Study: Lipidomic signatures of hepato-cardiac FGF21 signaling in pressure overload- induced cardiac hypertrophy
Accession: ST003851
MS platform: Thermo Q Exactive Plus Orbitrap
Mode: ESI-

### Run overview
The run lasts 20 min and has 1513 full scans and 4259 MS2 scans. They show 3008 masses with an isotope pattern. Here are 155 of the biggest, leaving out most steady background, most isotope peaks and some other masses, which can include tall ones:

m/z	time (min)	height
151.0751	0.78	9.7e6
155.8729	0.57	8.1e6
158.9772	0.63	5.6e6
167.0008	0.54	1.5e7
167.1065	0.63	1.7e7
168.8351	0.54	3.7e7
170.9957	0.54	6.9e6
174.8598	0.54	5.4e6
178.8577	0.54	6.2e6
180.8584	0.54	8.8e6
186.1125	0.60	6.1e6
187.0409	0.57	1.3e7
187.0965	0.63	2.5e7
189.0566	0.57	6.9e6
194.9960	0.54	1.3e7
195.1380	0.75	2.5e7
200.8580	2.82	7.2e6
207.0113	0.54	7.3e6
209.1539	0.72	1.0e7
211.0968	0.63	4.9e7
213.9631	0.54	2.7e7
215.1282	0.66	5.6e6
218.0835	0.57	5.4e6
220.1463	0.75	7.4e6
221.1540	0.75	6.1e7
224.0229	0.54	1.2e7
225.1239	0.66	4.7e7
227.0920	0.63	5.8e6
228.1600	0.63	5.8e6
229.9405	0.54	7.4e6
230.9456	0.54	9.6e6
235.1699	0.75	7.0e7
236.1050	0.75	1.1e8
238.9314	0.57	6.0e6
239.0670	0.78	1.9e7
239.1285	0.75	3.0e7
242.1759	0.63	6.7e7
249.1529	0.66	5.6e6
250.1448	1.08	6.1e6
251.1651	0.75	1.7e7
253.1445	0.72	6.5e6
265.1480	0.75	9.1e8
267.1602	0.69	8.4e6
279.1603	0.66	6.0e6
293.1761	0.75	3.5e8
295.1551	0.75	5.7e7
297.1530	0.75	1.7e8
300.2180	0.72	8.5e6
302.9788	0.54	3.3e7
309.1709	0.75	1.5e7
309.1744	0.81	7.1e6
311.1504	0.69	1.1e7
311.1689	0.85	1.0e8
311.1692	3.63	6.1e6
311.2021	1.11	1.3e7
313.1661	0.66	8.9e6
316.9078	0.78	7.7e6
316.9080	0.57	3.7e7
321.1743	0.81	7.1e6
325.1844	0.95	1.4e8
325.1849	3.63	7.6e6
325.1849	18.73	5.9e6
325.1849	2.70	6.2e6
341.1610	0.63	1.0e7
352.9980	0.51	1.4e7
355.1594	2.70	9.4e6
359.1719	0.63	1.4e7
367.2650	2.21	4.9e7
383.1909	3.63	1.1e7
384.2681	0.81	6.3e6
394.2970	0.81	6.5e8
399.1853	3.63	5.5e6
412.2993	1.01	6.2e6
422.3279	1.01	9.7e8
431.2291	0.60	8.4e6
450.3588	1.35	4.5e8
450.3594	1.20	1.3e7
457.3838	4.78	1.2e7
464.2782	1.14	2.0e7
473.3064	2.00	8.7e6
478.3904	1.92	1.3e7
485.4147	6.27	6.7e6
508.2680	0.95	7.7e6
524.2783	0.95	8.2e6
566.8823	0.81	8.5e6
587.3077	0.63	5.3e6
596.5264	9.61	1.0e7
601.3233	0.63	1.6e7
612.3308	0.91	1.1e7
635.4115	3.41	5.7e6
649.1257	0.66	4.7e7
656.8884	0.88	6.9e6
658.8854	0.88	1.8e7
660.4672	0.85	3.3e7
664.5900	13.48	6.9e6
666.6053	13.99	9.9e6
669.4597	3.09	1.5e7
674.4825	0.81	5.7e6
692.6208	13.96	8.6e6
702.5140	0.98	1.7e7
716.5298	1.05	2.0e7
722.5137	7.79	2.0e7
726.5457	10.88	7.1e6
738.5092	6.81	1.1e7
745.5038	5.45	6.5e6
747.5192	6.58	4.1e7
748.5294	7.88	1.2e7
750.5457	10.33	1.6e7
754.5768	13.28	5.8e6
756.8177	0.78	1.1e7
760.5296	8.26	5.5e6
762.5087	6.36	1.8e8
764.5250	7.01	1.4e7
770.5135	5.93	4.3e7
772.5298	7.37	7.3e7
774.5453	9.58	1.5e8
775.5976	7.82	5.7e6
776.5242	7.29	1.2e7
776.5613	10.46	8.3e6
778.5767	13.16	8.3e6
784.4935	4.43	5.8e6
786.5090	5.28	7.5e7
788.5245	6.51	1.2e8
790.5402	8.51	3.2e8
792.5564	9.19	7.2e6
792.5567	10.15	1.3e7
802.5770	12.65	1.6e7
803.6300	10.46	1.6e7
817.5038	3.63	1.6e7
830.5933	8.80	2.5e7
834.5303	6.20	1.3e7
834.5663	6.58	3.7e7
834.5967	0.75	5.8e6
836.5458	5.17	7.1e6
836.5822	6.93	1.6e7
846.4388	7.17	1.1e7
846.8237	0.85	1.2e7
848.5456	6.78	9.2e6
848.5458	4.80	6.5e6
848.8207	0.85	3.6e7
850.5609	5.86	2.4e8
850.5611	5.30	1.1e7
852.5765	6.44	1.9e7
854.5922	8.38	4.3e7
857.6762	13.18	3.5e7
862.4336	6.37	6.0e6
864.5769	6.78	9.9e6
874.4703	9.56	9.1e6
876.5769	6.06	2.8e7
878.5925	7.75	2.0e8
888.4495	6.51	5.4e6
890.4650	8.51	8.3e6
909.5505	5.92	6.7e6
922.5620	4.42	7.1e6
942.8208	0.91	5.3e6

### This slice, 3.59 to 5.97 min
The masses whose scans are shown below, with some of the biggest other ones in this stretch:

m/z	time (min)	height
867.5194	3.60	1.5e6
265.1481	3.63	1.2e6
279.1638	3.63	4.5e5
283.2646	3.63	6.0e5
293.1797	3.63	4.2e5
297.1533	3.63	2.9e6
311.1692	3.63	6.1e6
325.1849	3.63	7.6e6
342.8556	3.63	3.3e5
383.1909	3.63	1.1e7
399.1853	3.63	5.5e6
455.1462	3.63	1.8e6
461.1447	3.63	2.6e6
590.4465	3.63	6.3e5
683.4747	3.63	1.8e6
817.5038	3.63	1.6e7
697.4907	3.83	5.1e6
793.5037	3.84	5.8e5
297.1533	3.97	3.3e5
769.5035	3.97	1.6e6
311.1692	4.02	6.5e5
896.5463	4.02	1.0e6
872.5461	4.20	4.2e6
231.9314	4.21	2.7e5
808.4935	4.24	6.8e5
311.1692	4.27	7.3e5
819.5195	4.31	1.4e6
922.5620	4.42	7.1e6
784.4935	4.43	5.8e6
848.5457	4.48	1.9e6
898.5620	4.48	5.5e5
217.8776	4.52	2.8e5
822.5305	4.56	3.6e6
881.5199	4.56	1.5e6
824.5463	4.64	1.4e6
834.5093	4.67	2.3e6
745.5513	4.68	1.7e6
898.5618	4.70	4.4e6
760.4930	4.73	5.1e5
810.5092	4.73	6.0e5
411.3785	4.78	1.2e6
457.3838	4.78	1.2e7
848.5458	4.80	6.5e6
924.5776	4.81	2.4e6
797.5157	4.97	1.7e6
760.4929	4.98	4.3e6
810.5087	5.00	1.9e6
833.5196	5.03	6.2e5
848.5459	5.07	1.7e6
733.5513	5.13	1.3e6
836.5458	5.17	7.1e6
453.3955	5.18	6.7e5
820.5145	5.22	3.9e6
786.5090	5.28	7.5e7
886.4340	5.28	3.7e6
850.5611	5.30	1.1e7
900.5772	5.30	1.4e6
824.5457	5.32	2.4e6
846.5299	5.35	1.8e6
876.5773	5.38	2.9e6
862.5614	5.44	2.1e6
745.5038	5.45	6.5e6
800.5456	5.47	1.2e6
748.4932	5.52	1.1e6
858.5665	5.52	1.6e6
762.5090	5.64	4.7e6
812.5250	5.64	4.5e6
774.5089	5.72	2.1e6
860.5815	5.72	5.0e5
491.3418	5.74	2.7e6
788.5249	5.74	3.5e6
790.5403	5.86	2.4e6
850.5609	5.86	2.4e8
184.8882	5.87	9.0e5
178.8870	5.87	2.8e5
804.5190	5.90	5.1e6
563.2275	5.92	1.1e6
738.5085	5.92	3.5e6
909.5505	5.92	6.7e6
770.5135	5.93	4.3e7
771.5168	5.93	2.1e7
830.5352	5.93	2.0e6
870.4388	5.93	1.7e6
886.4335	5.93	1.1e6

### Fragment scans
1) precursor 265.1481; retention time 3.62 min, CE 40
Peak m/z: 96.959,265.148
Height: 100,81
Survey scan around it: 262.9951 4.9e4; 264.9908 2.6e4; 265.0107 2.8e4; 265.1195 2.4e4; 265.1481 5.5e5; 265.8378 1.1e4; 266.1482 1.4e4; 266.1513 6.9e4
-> C12H25O4S-; most likely C12H26O4S as [M-H]-. No structure assigned.

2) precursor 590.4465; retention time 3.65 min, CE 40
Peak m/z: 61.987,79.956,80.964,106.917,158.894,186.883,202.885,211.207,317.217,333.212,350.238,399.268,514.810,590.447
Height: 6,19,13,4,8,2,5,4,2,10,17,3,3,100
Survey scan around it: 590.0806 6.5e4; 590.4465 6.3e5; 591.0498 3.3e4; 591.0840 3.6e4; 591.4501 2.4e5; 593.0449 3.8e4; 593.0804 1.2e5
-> Ion formula probably C32H64NO6S-.

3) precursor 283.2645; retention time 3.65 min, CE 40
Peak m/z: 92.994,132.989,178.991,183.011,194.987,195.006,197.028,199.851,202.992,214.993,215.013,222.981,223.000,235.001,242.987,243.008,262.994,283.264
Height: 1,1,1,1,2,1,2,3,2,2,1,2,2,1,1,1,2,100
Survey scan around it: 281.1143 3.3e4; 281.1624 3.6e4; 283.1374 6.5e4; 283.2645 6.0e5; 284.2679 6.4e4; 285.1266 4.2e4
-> Ion formula probably C18H35O2-.

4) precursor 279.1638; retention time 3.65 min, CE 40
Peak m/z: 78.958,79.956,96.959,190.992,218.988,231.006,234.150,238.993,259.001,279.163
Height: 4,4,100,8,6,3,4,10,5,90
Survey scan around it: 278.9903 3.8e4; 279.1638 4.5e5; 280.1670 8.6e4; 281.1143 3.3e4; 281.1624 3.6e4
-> C13H27O4S-; most likely C13H28O4S as [M-H]-. No structure assigned.

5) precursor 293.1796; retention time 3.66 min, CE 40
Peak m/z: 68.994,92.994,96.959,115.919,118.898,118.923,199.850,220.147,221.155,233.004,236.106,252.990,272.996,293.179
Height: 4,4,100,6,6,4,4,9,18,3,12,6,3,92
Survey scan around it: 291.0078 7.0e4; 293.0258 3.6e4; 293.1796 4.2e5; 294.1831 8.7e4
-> Ion formula probably C14H29O4S-. This spectrum alone may not be enough to confirm it.

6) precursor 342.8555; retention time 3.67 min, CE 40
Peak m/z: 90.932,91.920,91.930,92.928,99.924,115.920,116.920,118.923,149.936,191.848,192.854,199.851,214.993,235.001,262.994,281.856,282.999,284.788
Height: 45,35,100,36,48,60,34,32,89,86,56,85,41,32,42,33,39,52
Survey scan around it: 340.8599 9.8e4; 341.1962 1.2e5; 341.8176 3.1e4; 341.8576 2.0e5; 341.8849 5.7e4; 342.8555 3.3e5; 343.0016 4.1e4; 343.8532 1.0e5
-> Reads as inorganic or metal-containing ion. Confidence 0.65.

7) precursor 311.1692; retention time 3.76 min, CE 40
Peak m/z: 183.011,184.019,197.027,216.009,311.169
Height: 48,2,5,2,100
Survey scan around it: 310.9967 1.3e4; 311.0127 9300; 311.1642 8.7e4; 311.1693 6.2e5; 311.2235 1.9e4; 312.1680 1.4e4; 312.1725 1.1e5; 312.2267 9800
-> C17H27O3S-; most likely C17H28O3S as [M-H]-. No structure assigned. Confidence 0.99. Likely class: Benzene and substituted derivatives.
Structure candidates for C17H28O3S [M-H]-, most likely first: 4-undecan-3-ylbenzenesulfonic acid, CCCCCCCCC(CC)c1ccc(S(=O)(=O)O)cc1: 0.13; 4-undecan-6-ylbenzenesulfonic acid, CCCCCC(CCCCC)c1ccc(S(=O)(=O)O)cc1: 0.11; C11-LAS, CCCCCCC(CCCC)c1ccc(S(=O)(=O)O)cc1: 0.07; 4-undecan-2-ylbenzenesulfonic acid, CCCCCCCCCC(C)c1ccc(S(=O)(=O)O)cc1: 0.07; something else: 0.62
Peaks: 311.169: precursor; 197.027: C9H9O3S- (C8H18 lost); 183.011: C8H7O3S- (C9H20 lost)

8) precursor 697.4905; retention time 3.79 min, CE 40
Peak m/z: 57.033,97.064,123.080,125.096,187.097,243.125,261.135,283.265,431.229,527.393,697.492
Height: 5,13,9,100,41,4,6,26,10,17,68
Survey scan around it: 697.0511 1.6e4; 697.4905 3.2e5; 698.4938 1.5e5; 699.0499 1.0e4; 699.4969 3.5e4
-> Ion formula probably C39H69O10-.

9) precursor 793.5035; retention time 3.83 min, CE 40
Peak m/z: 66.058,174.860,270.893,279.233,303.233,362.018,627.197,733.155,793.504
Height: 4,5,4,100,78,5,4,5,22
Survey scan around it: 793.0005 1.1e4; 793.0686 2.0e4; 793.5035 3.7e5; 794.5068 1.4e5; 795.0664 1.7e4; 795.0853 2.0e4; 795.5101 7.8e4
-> C44H74O10P-; most likely C44H75O10P as [M-H]-. No structure assigned. Confidence 0.95. Likely class: Glycerophospholipids.
Peaks: 793.504: precursor; 303.233: C20H31O2-; 279.233: C18H31O2-

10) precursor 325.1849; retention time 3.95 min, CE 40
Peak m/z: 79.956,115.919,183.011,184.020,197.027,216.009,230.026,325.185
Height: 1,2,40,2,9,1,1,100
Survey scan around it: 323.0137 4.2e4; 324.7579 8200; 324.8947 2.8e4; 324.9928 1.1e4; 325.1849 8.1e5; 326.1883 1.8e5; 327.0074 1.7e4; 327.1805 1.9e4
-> C18H29O3S-; most likely C18H30O3S as [M-H]-. No structure assigned. Confidence 1.00. Likely class: Benzene and substituted derivatives.
Structure candidates for C18H30O3S [M-H]-, most likely first: 4-dodecan-3-ylbenzenesulfonic acid, CCCCCCCCCC(CC)c1ccc(S(=O)(=O)O)cc1: 0.14; 4-dodecan-6-ylbenzenesulfonic acid, CCCCCCC(CCCCC)c1ccc(S(=O)(=O)O)cc1: 0.07; 3-dodecan-3-ylbenzenesulfonic acid, CCCCCCCCCC(CC)c1cccc(S(=O)(=O)O)c1: 0.05; 4-dodecan-2-ylbenzenesulfonic acid, CCCCCCCCCCC(C)c1ccc(S(=O)(=O)O)cc1: 0.05; something else: 0.69
Peaks: 325.185: precursor; 197.027: C9H9O3S- (C9H20 lost); 183.011: C8H7O3S- (C10H22 lost)

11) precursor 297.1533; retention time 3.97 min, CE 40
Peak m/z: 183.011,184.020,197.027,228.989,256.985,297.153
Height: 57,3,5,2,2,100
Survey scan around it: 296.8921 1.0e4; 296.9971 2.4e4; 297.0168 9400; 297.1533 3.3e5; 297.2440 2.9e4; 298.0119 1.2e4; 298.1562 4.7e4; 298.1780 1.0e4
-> C16H25O3S-; most likely C16H26O3S as [M-H]-. No structure assigned. Confidence 0.98. Likely class: Benzene and substituted derivatives.
Structure candidates for C16H26O3S [M-H]-, most likely first: 4-decan-3-ylbenzenesulfonic acid, CCCCCCCC(CC)c1ccc(S(=O)(=O)O)cc1: 0.19; 4-decan-2-ylbenzenesulfonic acid, CCCCCCCCC(C)c1ccc(S(=O)(=O)O)cc1: 0.07; 4-decylbenzenesulfonic acid, CCCCCCCCCCc1ccc(S(=O)(=O)O)cc1: 0.05; 4-decan-5-ylbenzenesulfonic acid, CCCCCC(CCCC)c1ccc(S(=O)(=O)O)cc1: 0.04; C10-LAS, CCCCCCC(CCC)c1ccc(S(=O)(=O)O)cc1: 0.04; something else: 0.61
Peaks: 297.153: precursor; 197.027: C9H9O3S- (C7H16 lost); 183.011: C8H7O3S- (C8H18 lost)

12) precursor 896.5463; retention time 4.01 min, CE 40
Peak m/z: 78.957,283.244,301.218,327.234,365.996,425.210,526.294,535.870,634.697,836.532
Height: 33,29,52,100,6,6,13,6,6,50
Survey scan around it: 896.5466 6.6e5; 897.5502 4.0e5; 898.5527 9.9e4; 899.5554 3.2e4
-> C51H79NO10P-; most likely C50H78NO8P as [M+HCOO]-. No structure assigned. Confidence 0.97. Likely class: Glycerophospholipids.
Peaks: 526.294: C27H45NO7P-; 425.210: C22H34O6P-; 327.234: C22H31O2-; 301.218: C20H29O2-; 283.244: C21H31-

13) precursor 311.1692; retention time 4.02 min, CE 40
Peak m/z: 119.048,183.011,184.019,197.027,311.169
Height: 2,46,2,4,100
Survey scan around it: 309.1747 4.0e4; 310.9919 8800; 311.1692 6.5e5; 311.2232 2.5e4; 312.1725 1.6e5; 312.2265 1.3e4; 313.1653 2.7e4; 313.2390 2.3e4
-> C17H27O3S-; most likely C17H28O3S as [M-H]-. No structure assigned. Confidence 0.99. Likely class: Benzene and substituted derivatives.
Structure candidates for C17H28O3S [M-H]-, most likely first: 4-undecan-3-ylbenzenesulfonic acid, CCCCCCCCC(CC)c1ccc(S(=O)(=O)O)cc1: 0.13; 4-undecan-6-ylbenzenesulfonic acid, CCCCCC(CCCCC)c1ccc(S(=O)(=O)O)cc1: 0.11; C11-LAS, CCCCCCC(CCCC)c1ccc(S(=O)(=O)O)cc1: 0.07; 4-undecan-2-ylbenzenesulfonic acid, CCCCCCCCCC(C)c1ccc(S(=O)(=O)O)cc1: 0.07; something else: 0.62
Peaks: 311.169: precursor; 197.027: C9H9O3S- (C8H18 lost); 183.011: C8H7O3S- (C9H20 lost)

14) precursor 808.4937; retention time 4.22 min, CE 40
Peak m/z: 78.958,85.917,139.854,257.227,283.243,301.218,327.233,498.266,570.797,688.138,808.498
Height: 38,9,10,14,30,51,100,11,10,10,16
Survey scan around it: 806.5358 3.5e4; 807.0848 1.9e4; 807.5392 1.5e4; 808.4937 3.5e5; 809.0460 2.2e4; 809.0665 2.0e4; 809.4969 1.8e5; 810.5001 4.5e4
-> C47H71NO8P-; most likely C47H72NO8P as [M-H]-. No structure assigned. Confidence 0.98. Likely class: Glycerophospholipids.
Peaks: 808.498: precursor; 327.233: C22H31O2-; 301.218: C20H29O2-; 283.243: C21H31-; 257.227: C19H29-

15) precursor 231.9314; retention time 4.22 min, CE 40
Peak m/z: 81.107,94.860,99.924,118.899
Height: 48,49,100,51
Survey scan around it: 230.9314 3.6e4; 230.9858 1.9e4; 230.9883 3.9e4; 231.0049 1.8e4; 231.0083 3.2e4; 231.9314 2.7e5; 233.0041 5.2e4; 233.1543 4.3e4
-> Reads as inorganic or metal-containing ion. Confidence 0.65.

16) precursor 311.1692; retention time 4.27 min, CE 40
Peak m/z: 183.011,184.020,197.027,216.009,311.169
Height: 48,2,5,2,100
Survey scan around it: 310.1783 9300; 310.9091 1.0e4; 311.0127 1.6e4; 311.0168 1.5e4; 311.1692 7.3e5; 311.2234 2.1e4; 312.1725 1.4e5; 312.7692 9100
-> C17H27O3S-; most likely C17H28O3S as [M-H]-. No structure assigned. Confidence 0.99. Likely class: Benzene and substituted derivatives.
Structure candidates for C17H28O3S [M-H]-, most likely first: 4-undecan-3-ylbenzenesulfonic acid, CCCCCCCCC(CC)c1ccc(S(=O)(=O)O)cc1: 0.13; 4-undecan-6-ylbenzenesulfonic acid, CCCCCC(CCCCC)c1ccc(S(=O)(=O)O)cc1: 0.11; C11-LAS, CCCCCCC(CCCC)c1ccc(S(=O)(=O)O)cc1: 0.07; 4-undecan-2-ylbenzenesulfonic acid, CCCCCCCCCC(C)c1ccc(S(=O)(=O)O)cc1: 0.07; something else: 0.62
Peaks: 311.169: precursor; 197.027: C9H9O3S- (C8H18 lost); 183.011: C8H7O3S- (C9H20 lost)

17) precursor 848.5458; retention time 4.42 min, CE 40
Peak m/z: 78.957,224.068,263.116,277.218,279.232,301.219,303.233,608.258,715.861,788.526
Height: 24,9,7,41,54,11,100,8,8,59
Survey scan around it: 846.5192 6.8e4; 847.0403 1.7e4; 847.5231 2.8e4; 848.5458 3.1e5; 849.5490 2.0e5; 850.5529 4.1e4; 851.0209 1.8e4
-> Fragments are those of a phosphatidylcholine. Mass fits PC 18:3_20:4, C46H78NO8P, as [M+HCOO]-.
Peaks: 303.233: C20H31O2-; 279.232: C18H31O2-; 277.218: C18H29O2-; 224.068: C7H15NO5P-

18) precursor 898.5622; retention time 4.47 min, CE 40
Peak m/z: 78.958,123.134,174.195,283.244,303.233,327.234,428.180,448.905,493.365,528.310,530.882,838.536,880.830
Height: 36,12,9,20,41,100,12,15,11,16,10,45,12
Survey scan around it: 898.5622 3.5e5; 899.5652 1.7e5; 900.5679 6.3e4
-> [M+HCOO]- of PC 20:4_22:6, C50H80NO8P (rule-based lipid annotation).
Peaks: 838.536: C49H77NO8P- (C2H4O2 lost); 528.310: C27H47NO7P-; 493.365: C26H54O6P-; 303.233: C20H31O2-

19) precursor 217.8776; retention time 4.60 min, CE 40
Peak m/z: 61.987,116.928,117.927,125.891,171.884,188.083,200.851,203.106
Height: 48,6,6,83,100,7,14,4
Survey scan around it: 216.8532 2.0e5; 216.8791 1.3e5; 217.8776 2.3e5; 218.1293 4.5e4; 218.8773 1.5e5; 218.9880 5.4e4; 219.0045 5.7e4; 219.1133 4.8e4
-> Reads as inorganic or metal-containing ion. Confidence 0.80.

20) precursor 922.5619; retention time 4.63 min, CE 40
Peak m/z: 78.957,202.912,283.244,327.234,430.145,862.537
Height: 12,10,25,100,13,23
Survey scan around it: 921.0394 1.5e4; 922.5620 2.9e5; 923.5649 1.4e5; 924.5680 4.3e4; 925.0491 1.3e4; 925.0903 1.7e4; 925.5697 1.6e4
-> PC 22:6_22:6, C52H80NO8P, [M+HCOO]-; phosphatidylcholine by its class-specific fragments.
Peaks: 862.537: C51H77NO8P- (C2H4O2 lost); 430.145: C29H20NO3-; 327.234: C22H31O2-; 283.244: C21H31-

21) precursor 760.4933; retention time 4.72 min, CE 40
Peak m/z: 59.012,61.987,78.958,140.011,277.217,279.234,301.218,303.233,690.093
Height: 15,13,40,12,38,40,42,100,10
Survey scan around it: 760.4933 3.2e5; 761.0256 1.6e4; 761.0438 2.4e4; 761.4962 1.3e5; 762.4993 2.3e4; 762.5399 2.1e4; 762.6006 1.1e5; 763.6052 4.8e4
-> Level 3: PE 38:7 | C43H72NO8P | [M-H]-.
Peaks: 303.233: C20H31O2-; 301.218: C20H29O2-; 277.217: C18H29O2-; 140.011: C2H7NO4P-

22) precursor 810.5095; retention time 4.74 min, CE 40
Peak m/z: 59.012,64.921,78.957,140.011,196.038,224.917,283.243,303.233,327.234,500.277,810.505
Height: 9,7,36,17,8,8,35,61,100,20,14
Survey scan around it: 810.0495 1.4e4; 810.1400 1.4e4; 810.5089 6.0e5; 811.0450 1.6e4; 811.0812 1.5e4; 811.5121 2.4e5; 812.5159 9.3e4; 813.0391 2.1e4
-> Lipid: PE 20:4_22:6 (C47H74NO8P, [M-H]-).
Peaks: 810.505: precursor; 500.277: C25H43NO7P-; 327.234: C22H31O2-; 303.233: C20H31O2-; 283.243: C21H31-; 196.038: C5H11NO5P-; 140.011: C6H4O4-•

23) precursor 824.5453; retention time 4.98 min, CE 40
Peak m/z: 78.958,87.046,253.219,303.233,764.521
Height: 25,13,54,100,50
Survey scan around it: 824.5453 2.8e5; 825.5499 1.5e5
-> [M+HCOO]- of PC 36:5, C44H78NO8P. Confidence 1.00.
Peaks: 764.521: C43H75NO8P- (C2H4O2 lost); 303.233: C20H31O2-

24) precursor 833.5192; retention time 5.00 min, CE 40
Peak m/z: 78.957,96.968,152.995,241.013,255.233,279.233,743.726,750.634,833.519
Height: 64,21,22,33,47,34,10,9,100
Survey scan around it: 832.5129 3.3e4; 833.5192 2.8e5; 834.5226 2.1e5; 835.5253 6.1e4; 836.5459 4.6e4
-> [M-H]- of PI 16:0_18:2, C43H79O13P (rule-based lipid annotation).
Peaks: 833.519: precursor; 279.233: C18H31O2-; 255.233: C16H31O2-; 152.995: C3H6O5P-

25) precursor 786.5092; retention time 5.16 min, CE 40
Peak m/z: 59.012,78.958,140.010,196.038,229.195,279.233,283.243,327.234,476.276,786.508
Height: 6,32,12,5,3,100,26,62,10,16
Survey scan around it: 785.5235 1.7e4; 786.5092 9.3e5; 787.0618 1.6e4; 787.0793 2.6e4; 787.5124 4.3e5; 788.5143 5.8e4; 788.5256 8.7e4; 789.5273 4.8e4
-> Fragments are those of a phosphatidylethanolamine. Mass fits PE 18:2_22:6, C45H74NO8P, as [M-H]-. Double-bond positions are not determined.
Peaks: 786.508: precursor; 327.234: C22H31O2-; 283.243: C21H31-; 279.233: C18H31O2-; 196.038: C5H11NO5P-

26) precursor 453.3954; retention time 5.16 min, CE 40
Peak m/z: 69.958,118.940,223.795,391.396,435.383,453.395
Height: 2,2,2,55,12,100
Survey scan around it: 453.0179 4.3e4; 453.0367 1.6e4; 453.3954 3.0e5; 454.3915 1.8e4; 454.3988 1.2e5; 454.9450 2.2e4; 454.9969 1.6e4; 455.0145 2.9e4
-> C28H53O4-; most likely C28H54O4 as [M-H]-. No structure assigned.

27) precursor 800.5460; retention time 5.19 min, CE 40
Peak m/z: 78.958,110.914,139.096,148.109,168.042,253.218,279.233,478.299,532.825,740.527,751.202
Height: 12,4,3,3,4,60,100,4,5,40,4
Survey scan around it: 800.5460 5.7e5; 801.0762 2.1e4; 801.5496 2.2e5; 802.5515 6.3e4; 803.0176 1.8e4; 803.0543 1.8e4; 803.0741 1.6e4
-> PC 16:1_18:2, C42H78NO8P, [M+HCOO]-; phosphatidylcholine by its class-specific fragments.
Peaks: 279.233: C18H31O2-; 253.218: C16H29O2-

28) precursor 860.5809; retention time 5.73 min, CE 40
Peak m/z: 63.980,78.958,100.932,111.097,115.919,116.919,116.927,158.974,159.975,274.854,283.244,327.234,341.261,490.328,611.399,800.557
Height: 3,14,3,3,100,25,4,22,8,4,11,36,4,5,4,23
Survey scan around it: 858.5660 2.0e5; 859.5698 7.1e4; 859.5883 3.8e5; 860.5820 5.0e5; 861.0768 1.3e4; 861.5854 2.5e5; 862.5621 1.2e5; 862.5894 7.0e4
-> Ion formula probably C49H83NO9P-. Some main peaks are unassigned, so the spectrum may be mixed.

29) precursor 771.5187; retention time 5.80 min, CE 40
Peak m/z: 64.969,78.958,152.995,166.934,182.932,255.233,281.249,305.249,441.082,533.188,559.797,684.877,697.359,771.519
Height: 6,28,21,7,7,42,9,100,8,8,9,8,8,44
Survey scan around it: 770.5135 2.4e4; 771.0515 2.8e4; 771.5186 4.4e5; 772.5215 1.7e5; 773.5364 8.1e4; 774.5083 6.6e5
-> [M-H]- of PE O-40:9, C45H74NO7P. The selected precursor is its M+1 isotope peak. Confidence 0.91.

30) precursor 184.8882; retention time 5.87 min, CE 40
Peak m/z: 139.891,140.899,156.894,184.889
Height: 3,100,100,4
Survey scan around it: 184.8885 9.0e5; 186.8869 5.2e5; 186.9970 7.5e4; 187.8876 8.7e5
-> Reads as inorganic or metal-containing ion. Confidence 0.80.

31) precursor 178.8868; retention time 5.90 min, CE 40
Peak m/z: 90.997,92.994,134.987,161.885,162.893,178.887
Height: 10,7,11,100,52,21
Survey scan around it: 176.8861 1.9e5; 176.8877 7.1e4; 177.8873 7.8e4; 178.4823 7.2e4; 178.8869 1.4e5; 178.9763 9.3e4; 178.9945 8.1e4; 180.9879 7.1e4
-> Reads as inorganic or metal-containing ion. Confidence 0.80. The spectrum may be mixed.

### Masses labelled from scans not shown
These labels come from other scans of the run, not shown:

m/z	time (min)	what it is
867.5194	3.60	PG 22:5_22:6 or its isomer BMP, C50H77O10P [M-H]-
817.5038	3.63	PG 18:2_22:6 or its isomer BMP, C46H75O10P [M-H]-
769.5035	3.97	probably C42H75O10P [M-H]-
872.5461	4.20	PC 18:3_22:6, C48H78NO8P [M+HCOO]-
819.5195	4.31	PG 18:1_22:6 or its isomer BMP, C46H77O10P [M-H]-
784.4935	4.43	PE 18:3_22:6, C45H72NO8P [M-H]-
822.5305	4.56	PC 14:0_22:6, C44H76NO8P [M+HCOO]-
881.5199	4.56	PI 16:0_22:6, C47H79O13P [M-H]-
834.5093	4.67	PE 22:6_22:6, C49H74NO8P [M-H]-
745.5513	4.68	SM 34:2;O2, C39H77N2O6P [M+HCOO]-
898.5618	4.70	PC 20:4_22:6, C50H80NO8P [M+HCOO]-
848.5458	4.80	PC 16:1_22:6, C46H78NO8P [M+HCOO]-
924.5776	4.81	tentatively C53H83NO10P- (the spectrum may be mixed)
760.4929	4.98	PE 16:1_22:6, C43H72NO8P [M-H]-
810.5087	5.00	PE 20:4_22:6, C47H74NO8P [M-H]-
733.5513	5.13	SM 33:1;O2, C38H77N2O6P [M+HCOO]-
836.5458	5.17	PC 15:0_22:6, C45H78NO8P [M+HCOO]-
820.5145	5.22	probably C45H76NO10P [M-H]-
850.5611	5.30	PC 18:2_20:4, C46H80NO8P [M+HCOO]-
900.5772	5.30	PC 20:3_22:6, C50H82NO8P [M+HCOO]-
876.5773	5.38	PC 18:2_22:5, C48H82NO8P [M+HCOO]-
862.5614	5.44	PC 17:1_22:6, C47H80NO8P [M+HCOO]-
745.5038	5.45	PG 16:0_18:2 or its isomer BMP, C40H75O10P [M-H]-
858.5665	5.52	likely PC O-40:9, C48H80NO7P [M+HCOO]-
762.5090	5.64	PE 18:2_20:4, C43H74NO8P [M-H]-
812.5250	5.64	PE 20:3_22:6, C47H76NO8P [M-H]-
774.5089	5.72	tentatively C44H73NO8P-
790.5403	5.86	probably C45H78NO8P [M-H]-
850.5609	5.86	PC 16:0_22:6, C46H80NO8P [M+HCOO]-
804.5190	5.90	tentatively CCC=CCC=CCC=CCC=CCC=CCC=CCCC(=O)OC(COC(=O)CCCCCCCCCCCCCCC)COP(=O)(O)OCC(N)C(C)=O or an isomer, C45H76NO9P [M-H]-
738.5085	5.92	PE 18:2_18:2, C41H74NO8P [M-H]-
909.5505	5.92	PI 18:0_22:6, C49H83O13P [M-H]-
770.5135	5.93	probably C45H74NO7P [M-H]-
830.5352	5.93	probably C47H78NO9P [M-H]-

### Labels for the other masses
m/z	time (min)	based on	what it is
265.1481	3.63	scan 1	probably C12H26O4S [M-H]-
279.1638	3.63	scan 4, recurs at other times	probably C13H28O4S [M-H]- (perhaps background, or a peak's tail)
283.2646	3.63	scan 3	tentatively C18H35O2-
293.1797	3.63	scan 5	tentatively C14H29O4S-
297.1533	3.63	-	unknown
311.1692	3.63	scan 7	probably C17H28O3S [M-H]-
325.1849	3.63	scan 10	probably C18H30O3S [M-H]-
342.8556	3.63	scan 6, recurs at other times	probably an inorganic or metal-containing ion (perhaps background, or a peak's tail)
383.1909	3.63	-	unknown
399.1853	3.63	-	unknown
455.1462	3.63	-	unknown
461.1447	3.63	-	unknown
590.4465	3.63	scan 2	tentatively C32H64NO6S-
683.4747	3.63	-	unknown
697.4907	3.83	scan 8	tentatively C39H69O10-
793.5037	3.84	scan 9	probably C44H75O10P [M-H]-
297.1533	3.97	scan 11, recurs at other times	probably C16H26O3S [M-H]- (perhaps background, or a peak's tail)
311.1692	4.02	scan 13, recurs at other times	probably C17H28O3S [M-H]- (perhaps background, or a peak's tail)
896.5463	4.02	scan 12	probably C50H78NO8P [M+HCOO]-
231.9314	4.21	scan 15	probably an inorganic or metal-containing ion
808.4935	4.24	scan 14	probably C47H72NO8P [M-H]-
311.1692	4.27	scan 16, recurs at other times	probably C17H28O3S [M-H]- (perhaps background, or a peak's tail)
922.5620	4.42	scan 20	PC 22:6_22:6, C52H80NO8P [M+HCOO]-
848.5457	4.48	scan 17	PC 18:3_20:4, C46H78NO8P [M+HCOO]-
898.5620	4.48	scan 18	PC 20:4_22:6, C50H80NO8P [M+HCOO]-
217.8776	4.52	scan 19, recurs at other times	probably an inorganic or metal-containing ion (perhaps background, or a peak's tail)
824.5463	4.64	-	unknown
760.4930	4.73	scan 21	PE 38:7, C43H72NO8P [M-H]-
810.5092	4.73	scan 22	PE 20:4_22:6, C47H74NO8P [M-H]-
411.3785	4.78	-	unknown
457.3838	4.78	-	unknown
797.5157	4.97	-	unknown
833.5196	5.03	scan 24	PI 16:0_18:2, C43H79O13P [M-H]-
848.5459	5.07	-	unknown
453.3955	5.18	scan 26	probably C28H54O4 [M-H]-
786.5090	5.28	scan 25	PE 18:2_22:6, C45H74NO8P [M-H]-
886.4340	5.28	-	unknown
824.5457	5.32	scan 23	PC 36:5, C44H78NO8P [M+HCOO]-
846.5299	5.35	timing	probably [M-H+HCOONa]- of the molecule that gives 824.5457 (PC 36:5)
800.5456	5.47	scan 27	PC 16:1_18:2, C42H78NO8P [M+HCOO]-
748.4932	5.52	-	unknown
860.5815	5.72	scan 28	tentatively C49H83NO9P- (the spectrum may be mixed)
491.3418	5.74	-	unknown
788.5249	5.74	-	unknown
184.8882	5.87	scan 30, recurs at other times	probably an inorganic or metal-containing ion (perhaps background, or a peak's tail)
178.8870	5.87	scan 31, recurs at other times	probably an inorganic or metal-containing ion (perhaps background, or a peak's tail)
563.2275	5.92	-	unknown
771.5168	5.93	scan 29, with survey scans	probably an isotope peak of 770.5135
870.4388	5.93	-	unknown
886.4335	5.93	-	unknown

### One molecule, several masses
- At 5.32 min, 2 masses probably come from one molecule, PC 36:5 (C44H78NO8P): 824.5457 [M+HCOO]- and 846.5299 [M-H+HCOONa]-.